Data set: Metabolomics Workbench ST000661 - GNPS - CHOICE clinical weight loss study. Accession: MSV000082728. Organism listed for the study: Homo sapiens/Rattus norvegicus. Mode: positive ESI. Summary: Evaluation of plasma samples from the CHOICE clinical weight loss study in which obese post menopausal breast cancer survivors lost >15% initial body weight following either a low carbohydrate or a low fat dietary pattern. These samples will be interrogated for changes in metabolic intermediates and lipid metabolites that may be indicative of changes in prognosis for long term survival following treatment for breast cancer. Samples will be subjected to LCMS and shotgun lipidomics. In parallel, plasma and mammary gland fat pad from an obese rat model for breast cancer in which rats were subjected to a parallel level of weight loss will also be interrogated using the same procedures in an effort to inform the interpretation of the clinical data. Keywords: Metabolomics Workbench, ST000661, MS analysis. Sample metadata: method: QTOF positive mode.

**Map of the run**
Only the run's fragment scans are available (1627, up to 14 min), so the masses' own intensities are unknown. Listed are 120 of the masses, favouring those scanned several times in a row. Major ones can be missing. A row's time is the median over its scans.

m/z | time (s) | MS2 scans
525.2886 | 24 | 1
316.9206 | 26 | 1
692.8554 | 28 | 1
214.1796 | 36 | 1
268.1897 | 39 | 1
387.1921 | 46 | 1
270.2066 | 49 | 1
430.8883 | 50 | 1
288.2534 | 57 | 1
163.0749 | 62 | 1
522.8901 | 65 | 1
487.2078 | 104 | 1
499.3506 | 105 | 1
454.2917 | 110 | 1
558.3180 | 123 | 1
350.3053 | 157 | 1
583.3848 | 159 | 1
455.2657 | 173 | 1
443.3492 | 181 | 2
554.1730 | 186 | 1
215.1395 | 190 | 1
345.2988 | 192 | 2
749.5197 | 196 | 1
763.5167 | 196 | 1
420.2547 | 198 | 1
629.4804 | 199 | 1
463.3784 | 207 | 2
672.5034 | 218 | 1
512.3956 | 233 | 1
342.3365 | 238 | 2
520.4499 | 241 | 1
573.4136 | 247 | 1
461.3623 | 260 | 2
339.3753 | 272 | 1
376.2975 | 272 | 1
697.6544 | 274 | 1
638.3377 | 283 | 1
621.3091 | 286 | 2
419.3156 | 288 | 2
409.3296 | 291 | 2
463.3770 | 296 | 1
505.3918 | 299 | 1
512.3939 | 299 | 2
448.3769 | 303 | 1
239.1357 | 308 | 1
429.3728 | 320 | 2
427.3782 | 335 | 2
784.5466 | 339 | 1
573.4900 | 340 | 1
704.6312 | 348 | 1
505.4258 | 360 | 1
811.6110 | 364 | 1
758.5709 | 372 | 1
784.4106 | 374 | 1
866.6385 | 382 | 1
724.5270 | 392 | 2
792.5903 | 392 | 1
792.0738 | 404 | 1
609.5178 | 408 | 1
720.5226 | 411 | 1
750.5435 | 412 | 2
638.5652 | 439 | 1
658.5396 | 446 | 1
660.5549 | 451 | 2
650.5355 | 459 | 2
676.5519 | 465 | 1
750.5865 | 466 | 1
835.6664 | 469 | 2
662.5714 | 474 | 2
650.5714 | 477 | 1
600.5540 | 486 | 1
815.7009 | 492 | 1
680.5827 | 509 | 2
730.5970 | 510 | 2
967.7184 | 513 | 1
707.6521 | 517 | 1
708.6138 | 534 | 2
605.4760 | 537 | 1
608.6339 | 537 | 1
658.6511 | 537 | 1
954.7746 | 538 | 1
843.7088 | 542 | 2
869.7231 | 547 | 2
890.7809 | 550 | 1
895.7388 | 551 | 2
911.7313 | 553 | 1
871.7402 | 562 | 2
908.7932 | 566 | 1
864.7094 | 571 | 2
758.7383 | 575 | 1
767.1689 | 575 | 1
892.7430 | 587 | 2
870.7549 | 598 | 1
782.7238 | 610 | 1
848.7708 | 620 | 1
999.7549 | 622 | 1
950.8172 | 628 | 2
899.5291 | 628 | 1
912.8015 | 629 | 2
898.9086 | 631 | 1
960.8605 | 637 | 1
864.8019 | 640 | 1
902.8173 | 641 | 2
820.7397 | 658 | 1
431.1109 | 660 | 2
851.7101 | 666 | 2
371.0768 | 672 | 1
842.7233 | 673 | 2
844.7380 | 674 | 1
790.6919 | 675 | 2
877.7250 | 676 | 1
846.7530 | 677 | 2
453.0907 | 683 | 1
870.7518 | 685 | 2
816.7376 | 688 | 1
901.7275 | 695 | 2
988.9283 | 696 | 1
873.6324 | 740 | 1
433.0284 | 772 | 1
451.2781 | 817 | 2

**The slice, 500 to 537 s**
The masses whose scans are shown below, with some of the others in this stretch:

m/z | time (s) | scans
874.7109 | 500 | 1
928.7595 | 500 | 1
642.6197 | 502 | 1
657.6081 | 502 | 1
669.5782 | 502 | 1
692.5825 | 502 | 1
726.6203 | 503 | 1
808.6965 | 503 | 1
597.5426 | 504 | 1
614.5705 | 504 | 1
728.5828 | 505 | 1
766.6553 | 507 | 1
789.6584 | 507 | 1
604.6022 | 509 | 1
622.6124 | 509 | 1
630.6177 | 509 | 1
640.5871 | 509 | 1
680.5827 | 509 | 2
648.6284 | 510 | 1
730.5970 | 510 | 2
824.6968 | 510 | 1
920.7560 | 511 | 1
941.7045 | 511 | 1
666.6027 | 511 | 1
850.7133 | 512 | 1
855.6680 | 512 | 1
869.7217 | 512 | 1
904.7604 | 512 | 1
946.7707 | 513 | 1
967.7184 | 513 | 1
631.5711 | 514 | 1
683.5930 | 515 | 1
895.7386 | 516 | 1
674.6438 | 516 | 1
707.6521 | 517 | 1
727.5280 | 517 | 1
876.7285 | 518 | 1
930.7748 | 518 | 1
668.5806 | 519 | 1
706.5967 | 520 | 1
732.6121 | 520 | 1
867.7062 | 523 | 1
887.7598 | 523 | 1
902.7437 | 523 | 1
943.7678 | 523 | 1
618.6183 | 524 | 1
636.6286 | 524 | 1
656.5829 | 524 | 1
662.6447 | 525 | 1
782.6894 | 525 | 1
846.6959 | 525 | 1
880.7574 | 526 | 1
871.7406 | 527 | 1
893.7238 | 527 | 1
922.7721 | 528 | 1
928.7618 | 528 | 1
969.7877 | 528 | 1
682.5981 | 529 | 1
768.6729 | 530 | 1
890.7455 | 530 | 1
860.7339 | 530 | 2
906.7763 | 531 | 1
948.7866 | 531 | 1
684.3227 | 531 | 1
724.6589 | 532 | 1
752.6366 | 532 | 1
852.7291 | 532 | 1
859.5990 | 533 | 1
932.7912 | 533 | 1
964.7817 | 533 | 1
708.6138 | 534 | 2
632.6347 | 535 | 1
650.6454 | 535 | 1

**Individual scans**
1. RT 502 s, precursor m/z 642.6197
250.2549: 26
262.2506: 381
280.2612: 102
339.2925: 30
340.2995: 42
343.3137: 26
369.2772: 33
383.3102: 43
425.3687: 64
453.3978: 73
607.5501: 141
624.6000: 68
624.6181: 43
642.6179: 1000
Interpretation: Tentative composition C43H80NO2+. This ion alone may not settle the call.

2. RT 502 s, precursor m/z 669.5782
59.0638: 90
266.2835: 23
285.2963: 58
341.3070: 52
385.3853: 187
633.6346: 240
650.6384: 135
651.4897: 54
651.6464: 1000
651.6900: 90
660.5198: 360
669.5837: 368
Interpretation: Reads as inorganic or metal-containing ion.

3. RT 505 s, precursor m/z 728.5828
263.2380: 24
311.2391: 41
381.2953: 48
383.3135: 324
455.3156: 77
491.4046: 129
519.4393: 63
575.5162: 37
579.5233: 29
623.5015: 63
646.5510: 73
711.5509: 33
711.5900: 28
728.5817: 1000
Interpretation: Tentative composition C43H79NNaO6+. This ion alone may not settle the call.
Annotated peaks:
  728.5817 = precursor
  711.5509 = C43H76NaO6+ (NH3 lost)
  491.4046 = C29H56NaO4+
  455.3156 = C27H44NaO4+
  383.3135 = C21H44NaO4+
  311.2391 = C22H31O+
  263.2380 = C18H31O+

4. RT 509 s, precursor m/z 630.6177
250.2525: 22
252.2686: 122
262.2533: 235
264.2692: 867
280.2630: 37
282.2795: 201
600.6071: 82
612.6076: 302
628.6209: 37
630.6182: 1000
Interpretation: The ion is C42H80NO2+. Class: Sphingolipids.
Annotated peaks:
  630.6182 = precursor
  612.6076 = C42H78NO+ (H2O lost)
  600.6071 = C41H78NO+ (CH2O lost)
  282.2795 = C18H36NO+
  280.2630 = C18H34NO+
  264.2692 = C18H34N+
  262.2533 = C18H32N+
  252.2686 = C17H34N+

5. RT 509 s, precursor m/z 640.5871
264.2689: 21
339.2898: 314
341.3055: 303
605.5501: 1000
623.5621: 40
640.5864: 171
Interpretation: DG 18:0_18:1, C39H74O5, [M+NH4]+; diacylglycerol by its class-specific fragments.
Annotated peaks:
  640.5864 = precursor
  623.5621 = C39H75O5+ (NH3 lost)
  605.5501 = C39H73O4+ (H2O + NH3 lost)
  341.3055 = C21H41O3+
  339.2898 = C21H39O3+

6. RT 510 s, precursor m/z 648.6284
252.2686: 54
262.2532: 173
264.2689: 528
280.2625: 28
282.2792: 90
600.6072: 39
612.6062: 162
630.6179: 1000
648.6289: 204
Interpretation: Cer 42:2;O2, C42H81NO3, [M+H]+; ceramide by its class-specific fragments.
Annotated peaks:
  648.6289 = precursor
  630.6179 = C42H80NO2+ (H2O lost)
  612.6062 = C42H78NO+ (2 H2O lost)
  282.2792 = C18H36NO+
  264.2689 = C18H34N+
  262.2532 = C18H32N+
  252.2686 = C17H34N+

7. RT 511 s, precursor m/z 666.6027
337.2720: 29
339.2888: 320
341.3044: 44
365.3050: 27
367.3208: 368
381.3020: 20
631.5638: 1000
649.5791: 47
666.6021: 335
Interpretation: DG 18:1_20:1, C41H76O5, [M+NH4]+; diacylglycerol by its class-specific fragments.
Annotated peaks:
  666.6021 = precursor
  649.5791 = C41H77O5+ (NH3 lost)
  631.5638 = C41H75O4+ (H2O + NH3 lost)
  367.3208 = C23H43O3+
  341.3044 = C21H41O3+
  339.2888 = C21H39O3+

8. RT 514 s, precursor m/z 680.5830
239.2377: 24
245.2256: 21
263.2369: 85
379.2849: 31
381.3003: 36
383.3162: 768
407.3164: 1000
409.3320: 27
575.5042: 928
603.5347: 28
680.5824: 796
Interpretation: Ion C41H78NO6+, likely [M+NH4]+ of C41H74O6; structure open.
Annotated peaks:
  680.5824 = precursor
  575.5042 = C37H67O4+ (C4H11NO2 lost)
  407.3164 = C25H43O4+
  383.3162 = C23H43O4+
  263.2369 = C18H31O+

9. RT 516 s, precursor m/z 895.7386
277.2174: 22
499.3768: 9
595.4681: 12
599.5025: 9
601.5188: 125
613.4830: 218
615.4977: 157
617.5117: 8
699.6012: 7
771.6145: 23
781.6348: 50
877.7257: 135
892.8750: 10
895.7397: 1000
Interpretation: Tentative composition C57H99O7+.
Annotated peaks:
  895.7397 = precursor
  877.7257 = C57H97O6+ (H2O lost)
  781.6348 = C50H85O6+ (C7H14O lost)
  771.6145 = C48H83O7+ (C9H16 lost)
  615.4977 = C39H67O5+
  613.4830 = C39H65O5+
  601.5188 = C39H69O4+
  599.5025 = C39H67O4+
  499.3768 = C32H51O4+
  277.2174 = C18H29O2+

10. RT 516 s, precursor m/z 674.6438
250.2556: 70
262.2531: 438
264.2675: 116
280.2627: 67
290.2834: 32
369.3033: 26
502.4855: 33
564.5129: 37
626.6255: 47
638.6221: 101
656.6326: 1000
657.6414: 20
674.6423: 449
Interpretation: Tentatively the lipid Cer 44:3;O2 (C44H83NO3, [M+H]+).
Annotated peaks:
  674.6423 = precursor
  656.6326 = C44H82NO2+ (H2O lost)
  638.6221 = C44H80NO+ (2 H2O lost)
  626.6255 = C43H80NO+ (CH4O2 lost)
  280.2627 = C18H34NO+
  264.2675 = C18H34N+
  262.2531 = C18H32N+

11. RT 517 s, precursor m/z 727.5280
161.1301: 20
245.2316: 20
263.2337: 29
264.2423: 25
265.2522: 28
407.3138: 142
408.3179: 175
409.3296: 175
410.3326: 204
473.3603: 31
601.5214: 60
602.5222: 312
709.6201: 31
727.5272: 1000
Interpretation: Tentative composition C43H76KO6+.
Annotated peaks:
  727.5272 = precursor
  602.5222 = C41H71K+•
  601.5214 = C39H69O4+ (C4H7KO2 lost)
  473.3603 = C30H49O4+
  410.3326 = C27H47K+•
  409.3296 = C25H45O4+
  408.3179 = C27H45K+•
  407.3138 = C25H43O4+
  265.2522 = C18H33O+

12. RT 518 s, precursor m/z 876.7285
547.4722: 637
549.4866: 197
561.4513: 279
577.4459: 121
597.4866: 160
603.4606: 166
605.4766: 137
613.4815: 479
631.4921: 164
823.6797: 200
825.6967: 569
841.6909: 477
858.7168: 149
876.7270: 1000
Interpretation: Tentative composition C53H98NO8+.
Annotated peaks:
  876.7270 = precursor
  858.7168 = C53H96NO7+ (H2O lost)
  841.6909 = C53H93O7+ (H2O + NH3 lost)
  823.6797 = C53H91O6+ (2 H2O + NH3 lost)
  631.4921 = C39H67O6+
  605.4766 = C37H65O6+
  603.4606 = C37H63O6+
  577.4459 = C35H61O6+
  561.4513 = C35H61O5+
  549.4866 = C35H65O4+
  547.4722 = C35H63O4+

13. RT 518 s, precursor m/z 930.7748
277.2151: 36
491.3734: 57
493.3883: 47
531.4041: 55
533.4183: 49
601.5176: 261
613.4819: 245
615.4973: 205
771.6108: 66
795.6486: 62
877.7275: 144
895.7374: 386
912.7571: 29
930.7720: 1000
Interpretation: Ion C57H104NO8+, likely [M+NH4]+ of C57H100O8; structure open.
Annotated peaks:
  930.7720 = precursor
  895.7374 = C57H99O7+ (H2O + NH3 lost)
  877.7275 = C57H97O6+ (2 H2O + NH3 lost)
  771.6108 = C48H83O7+ (C9H21NO lost)
  615.4973 = C39H67O5+
  613.4819 = C39H65O5+
  601.5176 = C39H69O4+
  533.4183 = C33H57O5+
  531.4041 = C33H55O5+
  493.3883 = C30H53O5+
  491.3734 = C30H51O5+
  277.2151 = C18H29O2+

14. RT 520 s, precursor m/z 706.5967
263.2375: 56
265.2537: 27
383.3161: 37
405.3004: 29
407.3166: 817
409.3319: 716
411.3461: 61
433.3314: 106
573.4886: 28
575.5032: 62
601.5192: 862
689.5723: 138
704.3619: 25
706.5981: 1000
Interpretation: [M+NH4]+ of TG 40:3, C43H76O6 (rule-based lipid annotation).
Annotated peaks:
  706.5981 = precursor
  689.5723 = C43H77O6+ (NH3 lost)
  601.5192 = C39H69O4+ (C4H11NO2 lost)
  575.5032 = C37H67O4+ (C6H13NO2 lost)
  433.3314 = C27H45O4+
  411.3461 = C25H47O4+
  409.3319 = C25H45O4+
  407.3166 = C25H43O4+
  383.3161 = C23H43O4+
  263.2375 = C18H31O+

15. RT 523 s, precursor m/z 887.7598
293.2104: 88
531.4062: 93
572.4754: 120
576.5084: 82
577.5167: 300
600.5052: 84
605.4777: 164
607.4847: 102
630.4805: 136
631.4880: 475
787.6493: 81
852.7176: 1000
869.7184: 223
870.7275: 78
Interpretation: Tentative composition C51H104N2O7P+. This ion alone may not settle the call.
Annotated peaks:
  870.7275 = C51H101NO7P+ (NH3 lost)
  852.7176 = C51H99NO6P+ (H2O + NH3 lost)
  607.4847 = C32H68N2O6P+
  293.2104 = C18H29O3+

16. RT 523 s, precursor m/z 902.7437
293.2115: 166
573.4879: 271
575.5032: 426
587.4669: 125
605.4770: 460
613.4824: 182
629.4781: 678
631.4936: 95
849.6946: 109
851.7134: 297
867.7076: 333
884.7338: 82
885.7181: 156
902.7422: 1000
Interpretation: Tentative composition C55H100NO8+.
Annotated peaks:
  902.7422 = precursor
  885.7181 = C55H97O8+ (NH3 lost)
  884.7338 = C55H98NO7+ (H2O lost)
  867.7076 = C55H95O7+ (H2O + NH3 lost)
  849.6946 = C55H93O6+ (2 H2O + NH3 lost)
  631.4936 = C39H67O6+
  629.4781 = C39H65O6+
  613.4824 = C39H65O5+
  605.4770 = C37H65O6+
  587.4669 = C37H63O5+
  575.5032 = C37H67O4+
  573.4879 = C37H65O4+
  293.2115 = C18H29O3+

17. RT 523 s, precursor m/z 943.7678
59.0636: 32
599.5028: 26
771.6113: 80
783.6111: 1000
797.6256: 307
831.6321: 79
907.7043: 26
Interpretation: Tentative composition C57H103N2O8+. This ion alone may not settle the call.
Annotated peaks:
  797.6256 = C50H85O7+ (C7H18N2O lost)
  783.6111 = C49H83O7+ (C8H20N2O lost)
  771.6113 = C48H83O7+ (C9H20N2O lost)

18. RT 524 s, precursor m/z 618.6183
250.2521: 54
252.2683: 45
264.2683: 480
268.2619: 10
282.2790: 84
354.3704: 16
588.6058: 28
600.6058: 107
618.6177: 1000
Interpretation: The ion is C41H80NO2+.
Annotated peaks:
  618.6177 = precursor
  600.6058 = C41H78NO+ (H2O lost)
  588.6058 = C40H78NO+ (CH2O lost)
  282.2790 = C18H36NO+
  264.2683 = C18H34N+
  252.2683 = C17H34N+
  250.2521 = C17H32N+

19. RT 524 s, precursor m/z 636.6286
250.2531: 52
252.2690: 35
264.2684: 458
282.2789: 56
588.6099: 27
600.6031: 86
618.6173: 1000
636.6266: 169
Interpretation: ceramide; Cer 18:1;O2/23:0; C41H81NO3; [M+H]+.
Annotated peaks:
  636.6266 = precursor
  618.6173 = C41H80NO2+ (H2O lost)
  282.2789 = C18H36NO+
  264.2684 = C18H34N+
  250.2531 = C17H32N+

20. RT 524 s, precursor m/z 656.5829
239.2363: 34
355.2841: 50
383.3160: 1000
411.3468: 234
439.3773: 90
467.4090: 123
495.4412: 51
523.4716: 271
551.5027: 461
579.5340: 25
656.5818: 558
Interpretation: [M+NH4]+ of TG 36:0, C39H74O6 (rule-based lipid annotation).
Annotated peaks:
  656.5818 = precursor
  551.5027 = C35H67O4+ (C4H11NO2 lost)
  523.4716 = C33H63O4+ (C6H15NO2 lost)
  495.4412 = C31H59O4+ (C8H19NO2 lost)
  467.4090 = C29H55O4+ (C10H23NO2 lost)
  439.3773 = C27H51O4+
  411.3468 = C25H47O4+
  383.3160 = C23H43O4+
  355.2841 = C21H39O4+

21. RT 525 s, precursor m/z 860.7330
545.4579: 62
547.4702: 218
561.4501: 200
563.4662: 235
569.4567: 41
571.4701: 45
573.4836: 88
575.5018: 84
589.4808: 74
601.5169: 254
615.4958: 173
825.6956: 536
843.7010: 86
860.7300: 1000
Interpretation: Tentative composition C53H98NO7+.
Annotated peaks:
  860.7300 = precursor
  825.6956 = C53H93O6+ (H2O + NH3 lost)
  615.4958 = C39H67O5+
  601.5169 = C39H69O4+
  589.4808 = C37H65O5+
  575.5018 = C37H67O4+
  571.4701 = C37H63O4+
  563.4662 = C35H63O5+
  561.4501 = C35H61O5+
  547.4702 = C35H63O4+
  545.4579 = C35H61O4+

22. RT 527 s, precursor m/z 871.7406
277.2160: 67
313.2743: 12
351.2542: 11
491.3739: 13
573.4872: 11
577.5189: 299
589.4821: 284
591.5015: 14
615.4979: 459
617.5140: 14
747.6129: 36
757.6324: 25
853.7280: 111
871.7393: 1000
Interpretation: Tentative composition C55H99O7+.
Annotated peaks:
  871.7393 = precursor
  853.7280 = C55H97O6+ (H2O lost)
  757.6324 = C48H85O6+ (C7H14O lost)
  747.6129 = C46H83O7+ (C9H16 lost)
  615.4979 = C39H67O5+
  589.4821 = C37H65O5+
  577.5189 = C37H69O4+
  277.2160 = C18H29O2+

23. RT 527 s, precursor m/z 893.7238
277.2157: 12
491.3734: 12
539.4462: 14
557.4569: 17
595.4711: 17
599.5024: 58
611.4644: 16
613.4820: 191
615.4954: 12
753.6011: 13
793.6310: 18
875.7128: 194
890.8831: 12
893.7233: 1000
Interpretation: Tentative composition C57H97O7+.
Annotated peaks:
  893.7233 = precursor
  875.7128 = C57H95O6+ (H2O lost)
  793.6310 = C51H85O6+ (C6H12O lost)
  753.6011 = C48H81O6+ (C9H16O lost)
  615.4954 = C39H67O5+
  613.4820 = C39H65O5+
  611.4644 = C39H63O5+
  599.5024 = C39H67O4+
  595.4711 = C39H63O4+
  557.4569 = C36H61O4+
  539.4462 = C36H59O3+
  491.3734 = C30H51O5+
  277.2157 = C18H29O2+

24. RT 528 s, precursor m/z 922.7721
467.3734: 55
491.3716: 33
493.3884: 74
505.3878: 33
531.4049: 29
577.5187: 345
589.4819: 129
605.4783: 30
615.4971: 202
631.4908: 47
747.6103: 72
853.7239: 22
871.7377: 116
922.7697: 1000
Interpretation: Tentative composition C55H104NO9+.
Annotated peaks:
  922.7697 = precursor
  747.6103 = C46H83O7+ (C9H21NO2 lost)
  605.4783 = C37H65O6+
  589.4819 = C37H65O5+
  577.5187 = C37H69O4+
  505.3878 = C31H53O5+
  493.3884 = C30H53O5+
  491.3716 = C30H51O5+
  467.3734 = C28H51O5+

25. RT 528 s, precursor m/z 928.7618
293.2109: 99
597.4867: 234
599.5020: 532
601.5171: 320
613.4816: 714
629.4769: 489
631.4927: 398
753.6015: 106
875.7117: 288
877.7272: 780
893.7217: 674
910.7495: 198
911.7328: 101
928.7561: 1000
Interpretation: The ion is C57H102NO8+. Class: Glycerolipids.
Annotated peaks:
  928.7561 = precursor
  911.7328 = C57H99O8+ (NH3 lost)
  910.7495 = C57H100NO7+ (H2O lost)
  893.7217 = C57H97O7+ (H2O + NH3 lost)
  875.7117 = C57H95O6+ (2 H2O + NH3 lost)
  753.6015 = C48H81O6+ (C9H21NO2 lost)
  631.4927 = C39H67O6+
  629.4769 = C39H65O6+
  613.4816 = C39H65O5+
  601.5171 = C39H69O4+
  599.5020 = C39H67O4+
  597.4867 = C39H65O4+
  293.2109 = C18H29O3+

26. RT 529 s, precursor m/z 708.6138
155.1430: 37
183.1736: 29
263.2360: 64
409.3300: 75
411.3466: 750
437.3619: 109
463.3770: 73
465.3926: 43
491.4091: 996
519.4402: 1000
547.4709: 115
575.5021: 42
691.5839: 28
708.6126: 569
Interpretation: triacylglycerol; TG 40:2; C43H78O6; [M+NH4]+.
Annotated peaks:
  708.6126 = precursor
  575.5021 = C37H67O4+ (C6H15NO2 lost)
  547.4709 = C35H63O4+ (C8H19NO2 lost)
  519.4402 = C33H59O4+ (C10H23NO2 lost)
  491.4091 = C31H55O4+
  465.3926 = C29H53O4+
  463.3770 = C29H51O4+
  437.3619 = C27H49O4+
  411.3466 = C25H47O4+
  409.3300 = C25H45O4+
  263.2360 = C18H31O+

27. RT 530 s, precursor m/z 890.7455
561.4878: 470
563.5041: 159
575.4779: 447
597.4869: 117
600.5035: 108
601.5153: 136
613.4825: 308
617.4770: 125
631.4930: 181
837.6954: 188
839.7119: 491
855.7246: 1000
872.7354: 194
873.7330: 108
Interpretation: Tentative composition C54H100NO8+. This scan alone may not settle the call.

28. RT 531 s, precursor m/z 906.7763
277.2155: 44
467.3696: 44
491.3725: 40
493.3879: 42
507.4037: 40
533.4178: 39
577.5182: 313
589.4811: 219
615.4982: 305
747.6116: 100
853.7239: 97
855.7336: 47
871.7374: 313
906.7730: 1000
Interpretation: Level 3: C55H100O8 | [M+NH4]+ | TG 52:3;O2 or isomer.
Annotated peaks:
  906.7730 = precursor
  747.6116 = C46H83O7+ (C9H21NO lost)
  589.4811 = C37H65O5+
  577.5182 = C37H69O4+
  507.4037 = C31H55O5+
  491.3725 = C30H51O5+
  467.3696 = C35H47+
  277.2155 = C18H29O2+

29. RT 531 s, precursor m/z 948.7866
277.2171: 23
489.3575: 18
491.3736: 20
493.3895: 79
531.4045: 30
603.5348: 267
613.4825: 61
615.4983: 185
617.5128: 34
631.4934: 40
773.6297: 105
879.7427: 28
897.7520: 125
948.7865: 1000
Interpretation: Tentative composition C57H106NO9+.
Annotated peaks:
  948.7865 = precursor
  773.6297 = C48H85O7+ (C9H21NO2 lost)
  631.4934 = C39H67O6+
  617.5128 = C39H69O5+
  615.4983 = C39H67O5+
  603.5348 = C39H71O4+
  531.4045 = C33H55O5+
  493.3895 = C30H53O5+
  491.3736 = C30H51O5+
  489.3575 = C30H49O5+
  277.2171 = C18H29O2+

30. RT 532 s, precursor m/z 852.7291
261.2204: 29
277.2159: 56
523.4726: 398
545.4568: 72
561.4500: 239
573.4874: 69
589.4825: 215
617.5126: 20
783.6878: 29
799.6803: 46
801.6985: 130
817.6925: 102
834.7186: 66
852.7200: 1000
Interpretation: Precursor loses H2O to 834.7186, H2O + NH3 to 817.6925.

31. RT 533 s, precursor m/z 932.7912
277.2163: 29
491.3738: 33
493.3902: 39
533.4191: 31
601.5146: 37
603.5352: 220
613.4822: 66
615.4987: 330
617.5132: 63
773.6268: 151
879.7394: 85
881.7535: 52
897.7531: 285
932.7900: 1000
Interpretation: Tentative composition C57H106NO8+.
Annotated peaks:
  932.7900 = precursor
  897.7531 = C57H101O7+ (H2O + NH3 lost)
  879.7394 = C57H99O6+ (2 H2O + NH3 lost)
  773.6268 = C48H85O7+ (C9H21NO lost)
  617.5132 = C39H69O5+
  615.4987 = C39H67O5+
  603.5352 = C39H71O4+
  533.4191 = C33H57O5+
  493.3902 = C30H53O5+
  491.3738 = C30H51O5+
  277.2163 = C18H29O2+

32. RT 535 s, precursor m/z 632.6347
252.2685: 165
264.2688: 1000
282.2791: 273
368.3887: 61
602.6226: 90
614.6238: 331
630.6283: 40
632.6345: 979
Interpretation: The ion is C42H82NO2+.
Annotated peaks:
  614.6238 = C42H80NO+ (H2O lost)
  602.6226 = C41H80NO+ (CH2O lost)
  368.3887 = C24H50NO+
  282.2791 = C18H36NO+
  264.2688 = C18H34N+
  252.2685 = C17H34N+

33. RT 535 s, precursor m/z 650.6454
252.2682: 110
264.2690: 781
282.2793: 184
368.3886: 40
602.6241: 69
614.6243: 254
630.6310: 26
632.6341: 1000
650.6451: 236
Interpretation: Lipid: Cer 18:1;O2/24:0 (C42H83NO3, [M+H]+).
Annotated peaks:
  650.6451 = precursor
  632.6341 = C42H82NO2+ (H2O lost)
  614.6243 = C42H80NO+ (2 H2O lost)
  602.6241 = C41H80NO+ (CH4O2 lost)
  282.2793 = C18H36NO+
  264.2690 = C18H34N+
  252.2682 = C17H34N+

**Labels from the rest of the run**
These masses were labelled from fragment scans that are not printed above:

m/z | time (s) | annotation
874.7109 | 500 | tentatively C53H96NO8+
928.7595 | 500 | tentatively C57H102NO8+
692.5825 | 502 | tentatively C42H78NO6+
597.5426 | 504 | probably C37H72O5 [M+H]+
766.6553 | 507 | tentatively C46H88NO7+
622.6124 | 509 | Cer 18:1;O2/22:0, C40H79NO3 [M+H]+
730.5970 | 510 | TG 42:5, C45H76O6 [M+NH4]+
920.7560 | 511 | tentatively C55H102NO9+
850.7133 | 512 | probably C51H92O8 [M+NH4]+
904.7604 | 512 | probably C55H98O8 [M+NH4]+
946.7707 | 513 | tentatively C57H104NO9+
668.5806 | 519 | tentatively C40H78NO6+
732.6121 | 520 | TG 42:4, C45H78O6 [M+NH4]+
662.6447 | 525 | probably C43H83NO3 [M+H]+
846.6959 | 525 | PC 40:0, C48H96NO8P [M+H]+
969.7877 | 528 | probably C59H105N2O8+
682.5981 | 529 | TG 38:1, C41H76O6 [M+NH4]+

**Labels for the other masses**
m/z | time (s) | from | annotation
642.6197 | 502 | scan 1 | tentatively C43H80NO2+
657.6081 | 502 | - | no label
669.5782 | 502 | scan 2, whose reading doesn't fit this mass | no label
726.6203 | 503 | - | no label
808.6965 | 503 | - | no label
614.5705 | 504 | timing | probably [M+NH4]+ of the molecule that gives 597.5426 (C37H72O5)
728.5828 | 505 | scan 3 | tentatively C43H79NNaO6+
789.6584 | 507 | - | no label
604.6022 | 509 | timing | probably [M+H-H2O]+ of the molecule that gives 622.6124 (Cer 18:1;O2/22:0)
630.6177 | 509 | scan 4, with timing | probably [M+H-H2O]+ of the molecule that gives 648.6284 (Cer 42:2;O2)
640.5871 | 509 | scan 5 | DG 18:0_18:1, C39H74O5 [M+NH4]+
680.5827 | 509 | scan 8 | probably C41H74O6 [M+NH4]+
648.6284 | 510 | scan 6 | Cer 42:2;O2, C42H81NO3 [M+H]+
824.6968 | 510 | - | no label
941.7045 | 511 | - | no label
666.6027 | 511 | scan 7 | DG 18:1_20:1, C41H76O5 [M+NH4]+
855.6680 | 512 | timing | probably [M+Na]+ of the molecule that gives 850.7133 (C51H92O8)
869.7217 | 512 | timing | probably [M+H-H2O]+ of the molecule that gives 904.7604 (C55H98O8)
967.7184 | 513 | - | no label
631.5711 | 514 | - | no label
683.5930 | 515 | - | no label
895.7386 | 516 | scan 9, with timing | probably [M+H-H2O]+ of the molecule that gives 930.7748 (C57H100O8)
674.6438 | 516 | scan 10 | tentatively Cer 44:3;O2, C44H83NO3 [M+H]+
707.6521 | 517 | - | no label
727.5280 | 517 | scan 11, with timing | probably [M+K]+ of the molecule that gives 706.5967 (TG 40:3)
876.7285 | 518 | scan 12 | tentatively C53H98NO8+
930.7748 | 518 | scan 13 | probably C57H100O8 [M+NH4]+
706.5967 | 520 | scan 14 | TG 40:3, C43H76O6 [M+NH4]+
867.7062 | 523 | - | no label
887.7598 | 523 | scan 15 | tentatively C51H104N2O7P+
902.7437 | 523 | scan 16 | tentatively C55H100NO8+
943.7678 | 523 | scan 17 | tentatively C57H103N2O8+
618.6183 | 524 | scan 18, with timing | probably [M+H-H2O]+ of the molecule that gives 636.6286 (Cer 18:1;O2/23:0)
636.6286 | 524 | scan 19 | Cer 18:1;O2/23:0, C41H81NO3 [M+H]+
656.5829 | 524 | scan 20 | TG 36:0, C39H74O6 [M+NH4]+
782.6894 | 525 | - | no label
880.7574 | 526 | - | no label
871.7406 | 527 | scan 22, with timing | probably [M+H-H2O]+ of the molecule that gives 906.7763 (tentatively TG 52:3;O2 or an isomer)
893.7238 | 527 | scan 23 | tentatively C57H97O7+
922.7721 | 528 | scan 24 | tentatively C55H104NO9+
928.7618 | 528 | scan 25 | C57H102NO8+
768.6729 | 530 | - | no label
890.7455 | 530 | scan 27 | tentatively C54H100NO8+
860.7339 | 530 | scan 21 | tentatively C53H98NO7+
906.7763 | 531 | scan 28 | tentatively TG 52:3;O2 or an isomer, C55H100O8 [M+NH4]+
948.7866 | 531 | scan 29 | tentatively C57H106NO9+
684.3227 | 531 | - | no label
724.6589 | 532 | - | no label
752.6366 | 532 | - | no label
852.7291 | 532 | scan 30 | no label
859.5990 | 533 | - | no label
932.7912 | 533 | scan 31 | tentatively C57H106NO8+
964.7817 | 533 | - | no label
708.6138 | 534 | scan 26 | TG 40:2, C43H78O6 [M+NH4]+
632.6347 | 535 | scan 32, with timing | probably [M+H-H2O]+ of the molecule that gives 650.6454 (Cer 18:1;O2/24:0)
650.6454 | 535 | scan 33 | Cer 18:1;O2/24:0, C42H83NO3 [M+H]+

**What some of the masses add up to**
- At 504 s, 2 masses probably come from one molecule, C37H72O5: 597.5426 [M+H]+ and 614.5705 [M+NH4]+.
- At 509 s, 2 masses probably come from one molecule, Cer 18:1;O2/22:0 (C40H79NO3): 622.6124 [M+H]+ and 604.6022 [M+H-H2O]+.
- At 510 s, 2 masses probably come from one molecule, Cer 42:2;O2 (C42H81NO3): 648.6284 [M+H]+ and 630.6177 [M+H-H2O]+.
- At 512 s, 2 masses probably come from one molecule, C51H92O8: 850.7133 [M+NH4]+ and 855.6680 [M+Na]+.
- At 512 s, 2 masses probably come from one molecule, C55H98O8: 904.7604 [M+NH4]+ and 869.7217 [M+H-H2O]+.
- At 518 s, 2 masses probably come from one molecule, C57H100O8: 930.7748 [M+NH4]+ and 895.7386 [M+H-H2O]+.
- At 520 s, 2 masses probably come from one molecule, TG 40:3 (C43H76O6): 706.5967 [M+NH4]+ and 727.5280 [M+K]+.
- At 524 s, 2 masses probably come from one molecule, Cer 18:1;O2/23:0 (C41H81NO3): 636.6286 [M+H]+ and 618.6183 [M+H-H2O]+.
- At 531 s, 2 masses probably come from one molecule, tentatively TG 52:3;O2 or an isomer (C55H100O8): 906.7763 [M+NH4]+ and 871.7406 [M+H-H2O]+.
- At 535 s, 2 masses probably come from one molecule, Cer 18:1;O2/24:0 (C42H83NO3): 650.6454 [M+H]+ and 632.6347 [M+H-H2O]+.